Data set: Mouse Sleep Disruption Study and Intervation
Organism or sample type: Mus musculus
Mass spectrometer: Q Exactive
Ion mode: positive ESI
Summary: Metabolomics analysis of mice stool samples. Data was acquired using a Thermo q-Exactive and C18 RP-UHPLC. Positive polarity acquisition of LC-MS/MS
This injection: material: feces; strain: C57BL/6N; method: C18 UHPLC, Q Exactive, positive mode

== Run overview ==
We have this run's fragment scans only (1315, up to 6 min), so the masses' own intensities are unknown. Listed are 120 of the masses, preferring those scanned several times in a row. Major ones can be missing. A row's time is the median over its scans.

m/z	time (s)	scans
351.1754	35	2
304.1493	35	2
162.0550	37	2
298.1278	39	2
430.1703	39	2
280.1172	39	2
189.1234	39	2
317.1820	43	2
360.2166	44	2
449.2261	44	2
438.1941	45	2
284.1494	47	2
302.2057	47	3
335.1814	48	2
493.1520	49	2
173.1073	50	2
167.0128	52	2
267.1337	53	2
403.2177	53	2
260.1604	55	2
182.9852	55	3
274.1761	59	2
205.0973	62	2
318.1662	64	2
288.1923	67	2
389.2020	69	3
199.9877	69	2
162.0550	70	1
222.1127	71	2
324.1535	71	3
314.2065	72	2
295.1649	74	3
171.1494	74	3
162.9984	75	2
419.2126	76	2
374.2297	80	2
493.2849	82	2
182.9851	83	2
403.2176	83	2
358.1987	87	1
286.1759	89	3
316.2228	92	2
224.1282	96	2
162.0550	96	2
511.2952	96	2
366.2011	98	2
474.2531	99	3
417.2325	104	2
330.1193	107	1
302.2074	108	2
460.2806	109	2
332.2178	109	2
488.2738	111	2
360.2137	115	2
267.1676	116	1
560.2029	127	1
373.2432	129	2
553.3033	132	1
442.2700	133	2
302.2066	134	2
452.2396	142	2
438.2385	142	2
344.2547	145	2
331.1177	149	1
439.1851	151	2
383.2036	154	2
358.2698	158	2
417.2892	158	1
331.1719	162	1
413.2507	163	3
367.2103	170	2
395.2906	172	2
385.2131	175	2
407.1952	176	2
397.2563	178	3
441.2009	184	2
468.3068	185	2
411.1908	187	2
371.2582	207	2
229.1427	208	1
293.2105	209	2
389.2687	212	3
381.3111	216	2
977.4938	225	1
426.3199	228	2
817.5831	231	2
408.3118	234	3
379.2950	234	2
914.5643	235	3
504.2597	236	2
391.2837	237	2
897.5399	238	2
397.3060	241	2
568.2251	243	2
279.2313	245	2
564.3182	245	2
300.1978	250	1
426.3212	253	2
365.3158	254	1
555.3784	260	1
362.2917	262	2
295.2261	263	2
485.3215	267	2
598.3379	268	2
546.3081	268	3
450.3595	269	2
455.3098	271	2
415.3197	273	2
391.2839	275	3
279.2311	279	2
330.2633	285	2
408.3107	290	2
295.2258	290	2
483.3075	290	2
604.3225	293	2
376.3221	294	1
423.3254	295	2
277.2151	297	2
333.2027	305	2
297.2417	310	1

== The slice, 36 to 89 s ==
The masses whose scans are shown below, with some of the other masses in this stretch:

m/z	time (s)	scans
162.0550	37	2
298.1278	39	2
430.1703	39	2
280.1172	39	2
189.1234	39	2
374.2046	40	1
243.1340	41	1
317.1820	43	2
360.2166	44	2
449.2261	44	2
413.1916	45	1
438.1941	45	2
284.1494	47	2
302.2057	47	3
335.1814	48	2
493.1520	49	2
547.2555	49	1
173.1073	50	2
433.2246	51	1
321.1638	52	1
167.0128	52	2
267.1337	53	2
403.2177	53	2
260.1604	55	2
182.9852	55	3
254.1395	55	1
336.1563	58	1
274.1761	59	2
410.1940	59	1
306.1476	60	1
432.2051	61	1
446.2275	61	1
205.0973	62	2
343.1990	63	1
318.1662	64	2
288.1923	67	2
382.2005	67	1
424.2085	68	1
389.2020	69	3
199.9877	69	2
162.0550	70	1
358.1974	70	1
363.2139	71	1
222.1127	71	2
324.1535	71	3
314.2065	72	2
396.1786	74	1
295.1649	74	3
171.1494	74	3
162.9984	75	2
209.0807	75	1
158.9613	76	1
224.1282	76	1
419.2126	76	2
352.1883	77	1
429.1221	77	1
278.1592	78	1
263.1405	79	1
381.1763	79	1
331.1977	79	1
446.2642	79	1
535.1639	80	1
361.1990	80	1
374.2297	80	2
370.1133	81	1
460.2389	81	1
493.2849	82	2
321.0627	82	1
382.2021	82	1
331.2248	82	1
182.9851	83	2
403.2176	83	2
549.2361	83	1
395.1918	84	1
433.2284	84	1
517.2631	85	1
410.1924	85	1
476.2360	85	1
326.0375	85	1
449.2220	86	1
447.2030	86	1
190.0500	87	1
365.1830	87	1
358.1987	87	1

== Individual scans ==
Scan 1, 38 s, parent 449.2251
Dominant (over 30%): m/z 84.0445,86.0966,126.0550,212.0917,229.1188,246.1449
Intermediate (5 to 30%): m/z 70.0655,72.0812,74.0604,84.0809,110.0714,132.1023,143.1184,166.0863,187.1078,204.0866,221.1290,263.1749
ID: Ion C18H33N4O9+, likely [M+H]+ of C18H32N4O9; structure open.
Peaks: 70.0655 C4H8N+; 72.0812 C4H10N+; 74.0604 C3H8NO+; 84.0445 C4H6NO+; 84.0809 C5H10N+; 86.0966 C5H12N+; 110.0714 C5H8N3+; 126.0550 C6H8NO2+; 132.1023 C6H14NO2+; 143.1184 C7H15N2O+; 166.0863 C9H12NO2+; 187.1078 C8H15N2O3+; 204.0866 C8H14NO5+; 212.0917 C10H14NO4+; 221.1290 C12H17N2O2+; 229.1188 C10H17N2O4+; 246.1449 C10H20N3O4+; 263.1749 C15H23N2O2+
Candidates for C18H32N4O9 [M+H]+, with the chance of each: CCC(C)C(NC(=O)C(N)CC(=O)NC1OC(CO)C(O)C(O)C1NC(C)=O)C(=O)O (in silico): 9%; CC(=O)NC1C(NC(=O)CC(N)C(=O)NC(CC(C)C)C(=O)O)OC(CO)C(O)C1O (in silico): 3%; other: 88%

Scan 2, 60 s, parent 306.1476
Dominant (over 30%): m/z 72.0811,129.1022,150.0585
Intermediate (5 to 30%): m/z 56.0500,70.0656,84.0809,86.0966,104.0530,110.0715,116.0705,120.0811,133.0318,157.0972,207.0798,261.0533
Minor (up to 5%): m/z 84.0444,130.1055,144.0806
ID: Ion C12H24N3O4S+, likely [M+H]+ of C12H23N3O4S; structure open.
Peaks: 56.0500 C3H6N+; 70.0656 C4H8N+; 72.0811 C4H10N+; 84.0444 C4H6NO+; 84.0809 C5H10N+; 86.0966 C5H12N+; 104.0530 C4H10NS+; 110.0715 C5H8N3+; 116.0705 C5H10NO2+; 120.0811 C8H10N+; 129.1022 C6H13N2O+; 133.0318 C5H9O2S+; 144.0806 C10H10N+; 150.0585 C5H12NO2S+; 157.0972 C7H13N2O2+; 207.0798 C7H15N2O3S+ (loss of C5H9NO)
Candidates for C12H23N3O4S [M+H]+, with the chance of each: Val-Gly-Met, CSCCC(NC(=O)CNC(=O)C(N)C(C)C)C(=O)O: 23%; Gly-Val-Met, CSCCC(NC(=O)C(NC(=O)CN)C(C)C)C(=O)O: 10%; other: 67%

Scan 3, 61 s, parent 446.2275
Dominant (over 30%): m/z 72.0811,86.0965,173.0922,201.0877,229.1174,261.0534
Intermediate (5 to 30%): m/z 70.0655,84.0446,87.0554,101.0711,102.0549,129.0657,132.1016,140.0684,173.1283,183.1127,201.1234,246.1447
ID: Fragments with one fitting formula: 129.0657 C5H9N2O2+, 102.0549 C4H8NO2+, 101.0711 C4H9N2O+, 87.0554 C3H7N2O+, 86.0965 C5H12N+, 84.0446 C4H6NO+, 72.0811 C4H10N+, 70.0655 C4H8N+. Ranked ion formulas (unconfirmed): C23H32N3O6+ 0.21.

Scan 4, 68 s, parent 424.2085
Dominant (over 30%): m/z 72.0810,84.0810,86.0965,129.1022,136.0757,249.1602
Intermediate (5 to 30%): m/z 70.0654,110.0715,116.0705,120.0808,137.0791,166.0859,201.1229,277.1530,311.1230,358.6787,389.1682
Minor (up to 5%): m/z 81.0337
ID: Ion C20H30N3O7+, likely [M+H]+ of C20H29N3O7; structure open. Likely class: Polypeptides.
Peaks: 70.0654 C4H8N+; 72.0810 C4H10N+; 81.0337 C5H5O+; 84.0810 C5H10N+; 86.0965 C5H12N+; 110.0715 C5H8N3+; 116.0705 C5H10NO2+; 120.0808 C8H10N+; 129.1022 C6H13N2O+; 136.0757 C8H10NO+; 166.0859 C9H12NO2+; 201.1229 C9H17N2O3+; 249.1602 C14H21N2O2+; 277.1530 C15H21N2O3+; 311.1230 C14H19N2O6+; 389.1682 C20H25N2O6+ (loss of H2O + NH3)
Candidates for C20H29N3O7 [M+H]+, with the chance of each: Ile-Tyr-Glu, CCC(C)C(N)C(=O)NC(Cc1ccc(O)cc1)C(=O)NC(CCC(=O)O)C(=O)O: 43%; Leu-Tyr-Glu, CC(C)CC(N)C(=O)NC(Cc1ccc(O)cc1)C(=O)NC(CCC(=O)O)C(=O)O: 7%; other: 50%

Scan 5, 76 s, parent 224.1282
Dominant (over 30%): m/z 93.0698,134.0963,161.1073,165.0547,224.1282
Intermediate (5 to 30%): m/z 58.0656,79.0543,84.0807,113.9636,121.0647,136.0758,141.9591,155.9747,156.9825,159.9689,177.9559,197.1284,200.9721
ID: The ion is C12H18NO3+. This scan alone may not settle the call.
Peaks: 58.0656 C3H8N+; 79.0543 C6H7+; 84.0807 C5H10N+; 93.0698 C7H9+; 121.0647 C8H9O+; 134.0963 C9H12N+ (loss of C3H6O3); 136.0758 C8H10NO+ (loss of C4H8O2); 165.0547 C9H9O3+ (loss of C3H9N); 224.1282 precursor

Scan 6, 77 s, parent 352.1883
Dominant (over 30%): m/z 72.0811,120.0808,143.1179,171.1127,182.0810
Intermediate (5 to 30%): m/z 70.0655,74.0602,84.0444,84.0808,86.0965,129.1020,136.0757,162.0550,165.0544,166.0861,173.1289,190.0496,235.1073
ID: Ion C17H26N3O5+, likely [M+H]+ of C17H25N3O5; structure open.
Peaks: 70.0655 C4H8N+; 72.0811 C4H10N+; 74.0602 C3H8NO+; 84.0444 C4H6NO+; 84.0808 C5H10N+; 86.0965 C5H12N+; 120.0808 C8H10N+; 129.1020 C6H13N2O+; 136.0757 C8H10NO+; 143.1179 C7H15N2O+; 162.0550 C9H8NO2+; 165.0544 C9H9O3+; 166.0861 C9H12NO2+; 171.1127 C8H15N2O2+; 173.1289 C8H17N2O2+; 182.0810 C9H12NO3+; 190.0496 C10H8NO3+; 235.1073 C12H15N2O3+

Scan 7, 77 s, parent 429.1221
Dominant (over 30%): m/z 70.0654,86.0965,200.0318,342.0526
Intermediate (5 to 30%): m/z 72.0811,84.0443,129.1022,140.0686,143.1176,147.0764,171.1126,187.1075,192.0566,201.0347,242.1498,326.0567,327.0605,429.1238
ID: Fragments with one fitting formula: 86.0965 C5H12N+, 84.0443 C4H6NO+, 72.0811 C4H10N+, 70.0654 C4H8N+.

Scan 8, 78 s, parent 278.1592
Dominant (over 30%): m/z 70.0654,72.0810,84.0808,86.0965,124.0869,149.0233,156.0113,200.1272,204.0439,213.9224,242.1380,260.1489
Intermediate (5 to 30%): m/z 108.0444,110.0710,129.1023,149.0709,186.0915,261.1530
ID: Ion C12H24NO6+, likely [M+H]+ of C12H23NO6; structure open.
Peaks: 70.0654 C4H8N+; 72.0810 C4H10N+; 84.0808 C5H10N+; 86.0965 C5H12N+; 108.0444 C6H6NO+; 149.0233 C8H5O3+; 200.1272 C10H18NO3+ (loss of C2H6O3); 242.1380 C12H20NO4+ (loss of 2 H2O); 260.1489 C12H22NO5+ (loss of H2O)

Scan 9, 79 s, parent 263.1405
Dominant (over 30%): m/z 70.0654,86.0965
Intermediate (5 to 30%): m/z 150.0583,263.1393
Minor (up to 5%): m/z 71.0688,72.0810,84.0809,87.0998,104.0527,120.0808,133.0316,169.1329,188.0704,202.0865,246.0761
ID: Ion C11H23N2O3S+, likely [M+H]+ of C11H22N2O3S; structure open.
Peaks: 70.0654 C4H8N+; 86.0965 C5H12N+; 150.0583 C5H12NO2S+; 263.1393 precursor
Candidates for C11H22N2O3S [M+H]+, with the chance of each: Leu-met, CSCCC(NC(=O)C(N)CC(C)C)C(=O)O: 17%; H-Ile-Met-OH, CCC(C)C(N)C(=O)NC(CCSC)C(=O)O: 7%; other: 76%

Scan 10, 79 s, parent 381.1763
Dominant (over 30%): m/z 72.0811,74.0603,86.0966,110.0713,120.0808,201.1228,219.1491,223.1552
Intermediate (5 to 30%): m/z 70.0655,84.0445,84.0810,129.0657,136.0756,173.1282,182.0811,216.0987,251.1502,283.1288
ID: [M+H]+ of C17H24N4O6; a weak lead is Asn-Thr-Phe, CC(O)C(NC(=O)C(N)CC(N)=O)C(=O)NC(Cc1ccccc1)C(=O)O or something close to it. This scan alone may not settle the call.
Peaks: 70.0655 C4H8N+; 72.0811 C4H10N+; 74.0603 C3H8NO+; 84.0445 C4H6NO+; 84.0810 C5H10N+; 86.0966 C5H12N+; 110.0713 C5H8N3+; 120.0808 C8H10N+; 129.0657 C5H9N2O2+; 136.0756 C8H10NO+; 173.1282 C8H17N2O2+; 182.0811 C9H12NO3+; 201.1228 C9H17N2O3+; 216.0987 C8H14N3O4+; 219.1491 C13H19N2O+; 283.1288 C13H19N2O5+ (loss of C4H6N2O)

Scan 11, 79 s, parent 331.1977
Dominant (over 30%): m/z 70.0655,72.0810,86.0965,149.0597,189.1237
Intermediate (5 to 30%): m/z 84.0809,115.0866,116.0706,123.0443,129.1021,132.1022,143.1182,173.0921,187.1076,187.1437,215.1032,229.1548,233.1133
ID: Ion C14H27N4O5+, likely [M+H]+ of C14H26N4O5; structure open. This scan alone may not settle the call.
Peaks: 70.0655 C4H8N+; 72.0810 C4H10N+; 84.0809 C5H10N+; 86.0965 C5H12N+; 115.0866 C5H11N2O+; 116.0706 C5H10NO2+; 123.0443 C7H7O2+; 129.1021 C6H13N2O+; 132.1022 C6H14NO2+; 143.1182 C7H15N2O+; 149.0597 C9H9O2+; 173.0921 C7H13N2O3+; 187.1076 C8H15N2O3+; 187.1437 C9H19N2O2+; 189.1237 C8H17N2O3+; 215.1032 C9H15N2O4+; 229.1548 C11H21N2O3+; 233.1133 C9H17N2O5+ (loss of C5H10N2)

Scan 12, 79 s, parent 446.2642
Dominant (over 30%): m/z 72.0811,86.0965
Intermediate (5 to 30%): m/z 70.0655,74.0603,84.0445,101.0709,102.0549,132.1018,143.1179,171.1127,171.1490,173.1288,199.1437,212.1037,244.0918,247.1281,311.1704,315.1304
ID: Fragments with one fitting formula: 102.0549 C4H8NO2+, 101.0709 C4H9N2O+, 86.0965 C5H12N+, 84.0445 C4H6NO+, 74.0603 C3H8NO+, 72.0811 C4H10N+, 70.0655 C4H8N+. Ranked ion formulas (unconfirmed): C24H36N3O5+ 0.18.

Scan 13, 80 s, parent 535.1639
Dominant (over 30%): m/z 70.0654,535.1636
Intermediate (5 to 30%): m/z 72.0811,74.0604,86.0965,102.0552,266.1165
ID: Fragments with one fitting formula: 102.0552 C4H8NO2+, 86.0965 C5H12N+, 74.0604 C3H8NO+, 72.0811 C4H10N+, 70.0654 C4H8N+.

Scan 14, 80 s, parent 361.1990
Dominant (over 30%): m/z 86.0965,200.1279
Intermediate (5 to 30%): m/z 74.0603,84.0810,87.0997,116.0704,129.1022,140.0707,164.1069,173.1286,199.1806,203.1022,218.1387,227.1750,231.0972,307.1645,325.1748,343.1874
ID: Ion C16H29N2O7+, likely [M+H]+ of C16H28N2O7; structure open.
Peaks: 74.0603 C3H8NO+; 84.0810 C5H10N+; 86.0965 C5H12N+; 116.0704 C5H10NO2+; 129.1022 C6H13N2O+; 140.0707 C7H10NO2+; 164.1069 C10H14NO+; 173.1286 C8H17N2O2+; 199.1806 C11H23N2O+; 200.1279 C10H18NO3+; 203.1022 C8H15N2O4+; 218.1387 C10H20NO4+; 227.1750 C12H23N2O2+; 231.0972 C9H15N2O5+; 307.1645 C16H23N2O4+ (loss of 3 H2O); 325.1748 C16H25N2O5+ (loss of 2 H2O); 343.1874 C16H27N2O6+ (loss of H2O)

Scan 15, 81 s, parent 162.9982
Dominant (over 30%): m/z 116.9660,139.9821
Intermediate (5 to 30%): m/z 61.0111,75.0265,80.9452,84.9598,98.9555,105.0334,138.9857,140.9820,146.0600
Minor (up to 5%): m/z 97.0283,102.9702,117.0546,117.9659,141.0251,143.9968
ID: Reads as inorganic or metal-containing ion.

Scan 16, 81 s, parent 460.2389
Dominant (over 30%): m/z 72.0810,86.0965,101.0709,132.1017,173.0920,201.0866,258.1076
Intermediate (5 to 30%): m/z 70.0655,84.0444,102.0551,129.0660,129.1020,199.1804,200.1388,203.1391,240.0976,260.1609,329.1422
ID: Ion C19H34N5O8+, likely [M+H]+ of C19H33N5O8; structure open.
Peaks: 70.0655 C4H8N+; 72.0810 C4H10N+; 84.0444 C4H6NO+; 86.0965 C5H12N+; 101.0709 C4H9N2O+; 102.0551 C4H8NO2+; 129.0660 C5H9N2O2+; 129.1020 C6H13N2O+; 132.1017 C6H14NO2+; 173.0920 C7H13N2O3+; 199.1804 C11H23N2O+; 200.1388 C9H18N3O2+; 201.0866 C8H13N2O4+; 203.1391 C9H19N2O3+; 240.0976 C10H14N3O4+; 258.1076 C10H16N3O5+; 260.1609 C11H22N3O4+

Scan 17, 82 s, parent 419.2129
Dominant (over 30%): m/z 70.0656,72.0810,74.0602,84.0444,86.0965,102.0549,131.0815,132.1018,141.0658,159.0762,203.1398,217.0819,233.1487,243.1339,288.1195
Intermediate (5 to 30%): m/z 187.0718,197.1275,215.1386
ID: Ion C17H31N4O8+, likely [M+H]+ of C17H30N4O8; structure open.
Peaks: 70.0656 C4H8N+; 72.0810 C4H10N+; 74.0602 C3H8NO+; 84.0444 C4H6NO+; 86.0965 C5H12N+; 102.0549 C4H8NO2+; 131.0815 C5H11N2O2+; 132.1018 C6H14NO2+; 141.0658 C6H9N2O2+; 159.0762 C6H11N2O3+; 187.0718 C7H11N2O4+; 197.1275 C10H17N2O2+; 203.1398 C9H19N2O3+; 215.1386 C10H19N2O3+; 217.0819 C8H13N2O5+; 233.1487 C10H21N2O4+; 243.1339 C11H19N2O4+; 288.1195 C11H18N3O6+

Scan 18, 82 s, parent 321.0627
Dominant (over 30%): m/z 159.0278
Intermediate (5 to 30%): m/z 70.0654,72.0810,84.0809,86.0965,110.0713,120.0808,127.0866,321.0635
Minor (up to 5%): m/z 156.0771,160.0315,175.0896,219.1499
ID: [M+Na]+ of C11H14N4O4S; a weak lead is 5'-Methylthioinosine, CSCC1OC(n2cnc3c(=O)[nH]cnc32)C(O)C1O or something close to it.
Peaks: 70.0654 C4H8N+; 72.0810 C4H10N+; 84.0809 C5H10N+; 86.0965 C5H12N+; 110.0713 C5H8N3+; 120.0808 C8H10N+; 127.0866 C6H11N2O+; 159.0278 C5H4N4NaO+; 321.0635 precursor
Candidates for C11H14N4O4S [M+Na]+, with the chance of each: 5'-Methylthioinosine, CSCC1OC(n2cnc3c(=O)[nH]cnc32)C(O)C1O: 24%; CC1(n2cnc3c(=O)[nH]cnc32)OC(CO)C(O)C1S: 6%; other: 70%

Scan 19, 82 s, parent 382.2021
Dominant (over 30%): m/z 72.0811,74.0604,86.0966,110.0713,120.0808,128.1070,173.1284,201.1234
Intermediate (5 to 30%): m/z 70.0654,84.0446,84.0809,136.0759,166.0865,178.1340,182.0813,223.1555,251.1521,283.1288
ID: Fragments with one fitting formula: 120.0808 C8H10N+, 86.0966 C5H12N+, 84.0809 C5H10N+, 84.0446 C4H6NO+, 74.0604 C3H8NO+, 72.0811 C4H10N+, 70.0654 C4H8N+.

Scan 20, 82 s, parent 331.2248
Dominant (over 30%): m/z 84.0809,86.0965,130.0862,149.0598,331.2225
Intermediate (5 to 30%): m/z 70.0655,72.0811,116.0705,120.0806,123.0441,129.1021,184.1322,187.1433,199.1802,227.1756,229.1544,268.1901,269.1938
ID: Ion C16H31N2O5+, likely [M+H]+ of C16H30N2O5; structure open.
Peaks: 70.0655 C4H8N+; 72.0811 C4H10N+; 84.0809 C5H10N+; 86.0965 C5H12N+; 116.0705 C5H10NO2+; 120.0806 C8H10N+; 123.0441 C7H7O2+; 129.1021 C6H13N2O+; 130.0862 C6H12NO2+; 149.0598 C9H9O2+; 184.1322 C10H18NO2+; 187.1433 C9H19N2O2+; 199.1802 C11H23N2O+; 227.1756 C12H23N2O2+; 229.1544 C11H21N2O3+; 268.1901 C15H26NO3+ (loss of CH5NO2); 331.2225 precursor

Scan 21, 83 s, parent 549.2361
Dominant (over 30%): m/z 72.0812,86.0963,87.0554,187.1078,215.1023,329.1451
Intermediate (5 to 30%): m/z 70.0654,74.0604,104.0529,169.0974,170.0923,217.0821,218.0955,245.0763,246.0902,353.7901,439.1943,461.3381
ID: Fragments with one fitting formula: 87.0554 C3H7N2O+, 86.0963 C5H12N+, 74.0604 C3H8NO+, 72.0812 C4H10N+, 70.0654 C4H8N+.

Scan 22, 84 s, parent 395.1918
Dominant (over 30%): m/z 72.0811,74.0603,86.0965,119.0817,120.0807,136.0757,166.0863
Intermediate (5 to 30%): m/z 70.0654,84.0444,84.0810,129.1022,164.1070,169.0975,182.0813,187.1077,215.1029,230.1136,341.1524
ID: Ion C18H27N4O6+, likely [M+H]+ of C18H26N4O6; structure open.
Peaks: 70.0654 C4H8N+; 72.0811 C4H10N+; 74.0603 C3H8NO+; 84.0444 C4H6NO+; 84.0810 C5H10N+; 86.0965 C5H12N+; 119.0817 C4H11N2O2+; 120.0807 C8H10N+; 129.1022 C6H13N2O+; 136.0757 C8H10NO+; 164.1070 C10H14NO+; 166.0863 C9H12NO2+; 169.0975 C8H13N2O2+; 182.0813 C9H12NO3+; 187.1077 C8H15N2O3+; 215.1029 C9H15N2O4+; 230.1136 C9H16N3O4+

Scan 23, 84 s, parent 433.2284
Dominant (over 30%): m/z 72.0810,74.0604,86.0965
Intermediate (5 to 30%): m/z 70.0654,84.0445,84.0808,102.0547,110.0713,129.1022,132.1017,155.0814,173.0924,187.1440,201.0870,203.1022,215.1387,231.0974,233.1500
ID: Ion C18H33N4O8+, likely [M+H]+ of C18H32N4O8; structure open.
Peaks: 70.0654 C4H8N+; 72.0810 C4H10N+; 74.0604 C3H8NO+; 84.0445 C4H6NO+; 84.0808 C5H10N+; 86.0965 C5H12N+; 102.0547 C4H8NO2+; 110.0713 C5H8N3+; 129.1022 C6H13N2O+; 132.1017 C6H14NO2+; 155.0814 C7H11N2O2+; 173.0924 C7H13N2O3+; 187.1440 C9H19N2O2+; 201.0870 C8H13N2O4+; 203.1022 C8H15N2O4+; 215.1387 C10H19N2O3+; 231.0974 C9H15N2O5+; 233.1500 C10H21N2O4+

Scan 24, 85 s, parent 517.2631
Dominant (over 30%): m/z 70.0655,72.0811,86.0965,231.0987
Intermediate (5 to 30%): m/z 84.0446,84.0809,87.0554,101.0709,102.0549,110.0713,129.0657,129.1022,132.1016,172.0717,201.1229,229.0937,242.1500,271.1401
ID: Best ion formula, uncertain: C21H37N6O9+. This spectrum alone may not be enough to confirm it.
Peaks: 70.0655 C4H8N+; 72.0811 C4H10N+; 84.0446 C4H6NO+; 84.0809 C5H10N+; 86.0965 C5H12N+; 87.0554 C3H7N2O+; 101.0709 C4H9N2O+; 102.0549 C4H8NO2+; 110.0713 C5H8N3+; 129.0657 C5H9N2O2+; 129.1022 C6H13N2O+; 132.1016 C6H14NO2+; 172.0717 C6H10N3O3+; 201.1229 C9H17N2O3+; 229.0937 C8H13N4O4+; 242.1500 C11H20N3O3+

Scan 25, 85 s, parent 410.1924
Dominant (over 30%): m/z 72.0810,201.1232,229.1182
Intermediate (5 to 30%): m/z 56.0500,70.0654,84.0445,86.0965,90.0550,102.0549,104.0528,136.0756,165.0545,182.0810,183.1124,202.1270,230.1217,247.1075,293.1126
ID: Ion C19H28N3O7+, likely [M+H]+ of C19H27N3O7; structure open.
Peaks: 56.0500 C3H6N+; 70.0654 C4H8N+; 72.0810 C4H10N+; 84.0445 C4H6NO+; 86.0965 C5H12N+; 90.0550 C3H8NO2+; 102.0549 C4H8NO2+; 136.0756 C8H10NO+; 165.0545 C9H9O3+; 182.0810 C9H12NO3+; 183.1124 C9H15N2O2+; 201.1232 C9H17N2O3+; 229.1182 C10H17N2O4+; 247.1075 C13H15N2O3+; 293.1126 C14H17N2O5+
Candidates for C19H27N3O7 [M+H]+, with the chance of each: Val-Glu-Tyr, CC(C)C(N)C(=O)NC(CCC(=O)O)C(=O)NC(Cc1ccc(O)cc1)C(=O)O: 15%; Glu-Val-Tyr, CC(C)C(NC(=O)C(N)CCC(=O)O)C(=O)NC(Cc1ccc(O)cc1)C(=O)O: 9%; other: 76%

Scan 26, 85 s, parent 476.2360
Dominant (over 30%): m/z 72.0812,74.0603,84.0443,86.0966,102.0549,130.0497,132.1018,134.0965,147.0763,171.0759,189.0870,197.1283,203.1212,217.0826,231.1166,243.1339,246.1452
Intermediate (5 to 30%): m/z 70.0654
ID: Fragments with one fitting formula: 171.0759 C7H11N2O3+, 134.0965 C9H12N+, 130.0497 C5H8NO3+, 102.0549 C4H8NO2+, 86.0966 C5H12N+, 84.0443 C4H6NO+, 74.0603 C3H8NO+, 72.0812 C4H10N+, 70.0654 C4H8N+.

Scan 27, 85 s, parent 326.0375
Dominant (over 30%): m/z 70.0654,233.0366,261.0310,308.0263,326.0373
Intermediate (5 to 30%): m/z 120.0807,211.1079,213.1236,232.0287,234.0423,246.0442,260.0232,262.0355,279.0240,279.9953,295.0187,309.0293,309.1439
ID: [M+H]+ of C11H11N5O3S2, probably Urothion, CSc1c(C(O)CO)sc2nc3nc(N)[nH]c(=O)c3nc12.
Peaks: 70.0654 C4H8N+; 120.0807 C8H10N+; 232.0287 C9H6N5OS+ (loss of C2H6O2S); 246.0442 C10H8N5OS+ (loss of CH4O2S); 260.0232 C10H6N5O2S+; 261.0310 C10H7N5O2S+•; 279.0240 C10H9N5OS2+•; 279.9953 C9H6N5O2S2+ (loss of C2H6O); 295.0187 C10H9N5O2S2+•; 308.0263 C11H10N5O2S2+ (loss of H2O); 326.0373 precursor
Candidates for C11H11N5O3S2 [M+H]+, with the chance of each: Urothion, CSc1c(C(O)CO)sc2nc3nc(N)[nH]c(=O)c3nc12: 76%; other: 24%

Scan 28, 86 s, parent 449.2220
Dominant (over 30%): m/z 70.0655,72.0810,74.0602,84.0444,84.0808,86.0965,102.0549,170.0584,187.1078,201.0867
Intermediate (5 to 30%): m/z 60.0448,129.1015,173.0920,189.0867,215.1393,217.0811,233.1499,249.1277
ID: Fragments with one fitting formula: 102.0549 C4H8NO2+, 86.0965 C5H12N+, 84.0808 C5H10N+, 84.0444 C4H6NO+, 74.0602 C3H8NO+, 72.0810 C4H10N+, 70.0655 C4H8N+, 60.0448 C2H6NO+.

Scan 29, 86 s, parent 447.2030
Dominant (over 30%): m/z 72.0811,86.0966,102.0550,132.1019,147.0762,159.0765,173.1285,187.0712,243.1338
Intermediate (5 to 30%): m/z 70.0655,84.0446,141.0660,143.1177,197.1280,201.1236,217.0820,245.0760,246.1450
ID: Fragments with one fitting formula: 147.0762 C5H11N2O3+, 102.0550 C4H8NO2+, 86.0966 C5H12N+, 84.0446 C4H6NO+, 72.0811 C4H10N+, 70.0655 C4H8N+.

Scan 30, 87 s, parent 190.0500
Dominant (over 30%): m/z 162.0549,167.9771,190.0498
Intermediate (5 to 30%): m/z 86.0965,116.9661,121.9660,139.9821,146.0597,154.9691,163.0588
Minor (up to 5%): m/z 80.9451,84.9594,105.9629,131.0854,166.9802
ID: [M+H]+ of C10H7NO3, probably Kynurenic acid, O=C(O)c1cc(=O)c2ccccc2[nH]1.

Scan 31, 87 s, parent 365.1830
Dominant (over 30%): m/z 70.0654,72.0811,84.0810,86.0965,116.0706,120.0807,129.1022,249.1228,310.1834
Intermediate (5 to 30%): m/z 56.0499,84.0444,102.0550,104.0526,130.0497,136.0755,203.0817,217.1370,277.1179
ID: Fragments with one fitting formula: 130.0497 C5H8NO3+, 120.0807 C8H10N+, 116.0706 C5H10NO2+, 102.0550 C4H8NO2+, 86.0965 C5H12N+, 84.0810 C5H10N+, 84.0444 C4H6NO+, 72.0811 C4H10N+, 70.0654 C4H8N+, 56.0499 C3H6N+.

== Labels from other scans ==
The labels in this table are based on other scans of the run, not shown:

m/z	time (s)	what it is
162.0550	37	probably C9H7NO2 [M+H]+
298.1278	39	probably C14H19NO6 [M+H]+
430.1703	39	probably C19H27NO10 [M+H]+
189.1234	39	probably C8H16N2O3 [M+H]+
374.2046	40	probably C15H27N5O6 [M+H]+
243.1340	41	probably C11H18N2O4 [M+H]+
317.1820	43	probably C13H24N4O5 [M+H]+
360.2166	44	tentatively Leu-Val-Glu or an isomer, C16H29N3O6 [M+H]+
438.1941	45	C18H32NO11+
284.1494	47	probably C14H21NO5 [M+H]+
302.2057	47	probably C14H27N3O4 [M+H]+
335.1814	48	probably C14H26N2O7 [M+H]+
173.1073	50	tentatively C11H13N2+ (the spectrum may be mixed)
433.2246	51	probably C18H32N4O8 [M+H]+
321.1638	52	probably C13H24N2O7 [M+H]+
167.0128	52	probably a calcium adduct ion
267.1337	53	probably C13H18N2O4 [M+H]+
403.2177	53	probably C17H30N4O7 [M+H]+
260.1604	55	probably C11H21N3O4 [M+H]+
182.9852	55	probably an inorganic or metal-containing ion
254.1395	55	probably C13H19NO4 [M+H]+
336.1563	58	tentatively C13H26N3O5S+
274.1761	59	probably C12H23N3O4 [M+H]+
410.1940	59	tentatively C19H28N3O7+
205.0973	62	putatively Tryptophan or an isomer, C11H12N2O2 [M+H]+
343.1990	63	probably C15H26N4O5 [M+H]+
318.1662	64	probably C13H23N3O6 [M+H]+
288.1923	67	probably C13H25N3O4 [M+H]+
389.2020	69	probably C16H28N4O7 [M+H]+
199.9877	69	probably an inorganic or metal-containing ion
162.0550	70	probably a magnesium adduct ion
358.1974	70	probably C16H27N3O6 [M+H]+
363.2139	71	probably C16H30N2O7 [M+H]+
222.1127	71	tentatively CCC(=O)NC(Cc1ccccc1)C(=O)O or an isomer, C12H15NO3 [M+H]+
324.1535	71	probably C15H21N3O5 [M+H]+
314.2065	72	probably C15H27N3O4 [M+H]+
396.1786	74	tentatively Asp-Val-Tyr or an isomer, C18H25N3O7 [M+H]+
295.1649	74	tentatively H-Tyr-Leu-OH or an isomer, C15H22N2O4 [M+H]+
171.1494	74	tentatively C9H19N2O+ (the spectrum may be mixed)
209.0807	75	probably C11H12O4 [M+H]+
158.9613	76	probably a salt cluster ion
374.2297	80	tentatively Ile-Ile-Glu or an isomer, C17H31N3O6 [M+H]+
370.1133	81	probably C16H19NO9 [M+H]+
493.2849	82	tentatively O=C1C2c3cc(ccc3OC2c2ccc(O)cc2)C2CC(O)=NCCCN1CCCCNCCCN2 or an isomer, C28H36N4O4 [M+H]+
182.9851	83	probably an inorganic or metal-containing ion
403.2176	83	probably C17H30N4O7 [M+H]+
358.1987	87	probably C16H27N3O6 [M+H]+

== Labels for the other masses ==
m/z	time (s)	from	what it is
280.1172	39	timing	probably [M+H-H2O]+ of the molecule that gives 298.1278 (C14H19NO6)
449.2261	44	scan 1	probably C18H32N4O9 [M+H]+
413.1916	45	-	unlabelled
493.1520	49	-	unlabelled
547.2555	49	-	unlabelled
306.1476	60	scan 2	probably C12H23N3O4S [M+H]+
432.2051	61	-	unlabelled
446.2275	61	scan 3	unlabelled
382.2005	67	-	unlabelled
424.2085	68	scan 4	probably C20H29N3O7 [M+H]+
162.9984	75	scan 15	probably an inorganic or metal-containing ion
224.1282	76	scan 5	probably C12H18NO3+
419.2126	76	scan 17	probably C17H30N4O8 [M+H]+
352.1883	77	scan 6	probably C17H25N3O5 [M+H]+
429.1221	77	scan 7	unlabelled
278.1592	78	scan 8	probably C12H23NO6 [M+H]+
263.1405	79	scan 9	probably C11H22N2O3S [M+H]+
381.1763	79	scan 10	tentatively Asn-Thr-Phe or an isomer, C17H24N4O6 [M+H]+
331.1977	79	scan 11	probably C14H26N4O5 [M+H]+
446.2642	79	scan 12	unlabelled
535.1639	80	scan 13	unlabelled
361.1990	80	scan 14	probably C16H28N2O7 [M+H]+
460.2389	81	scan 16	probably C19H33N5O8 [M+H]+
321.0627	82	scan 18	tentatively 5'-Methylthioinosine or an isomer, C11H14N4O4S [M+Na]+
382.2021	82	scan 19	unlabelled
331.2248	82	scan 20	probably C16H30N2O5 [M+H]+
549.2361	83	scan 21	unlabelled
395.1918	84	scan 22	probably C18H26N4O6 [M+H]+
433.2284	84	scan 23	probably C18H32N4O8 [M+H]+
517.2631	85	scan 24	tentatively C21H37N6O9+
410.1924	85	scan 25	probably C19H27N3O7 [M+H]+
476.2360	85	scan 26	unlabelled
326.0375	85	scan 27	likely Urothion, C11H11N5O3S2 [M+H]+
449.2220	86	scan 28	unlabelled
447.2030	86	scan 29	unlabelled
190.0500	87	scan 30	likely Kynurenic acid, C10H7NO3 [M+H]+
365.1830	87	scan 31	unlabelled

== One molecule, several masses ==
- At 39 s, 2 masses probably come from one molecule, C14H19NO6: 298.1278 [M+H]+ and 280.1172 [M+H-H2O]+.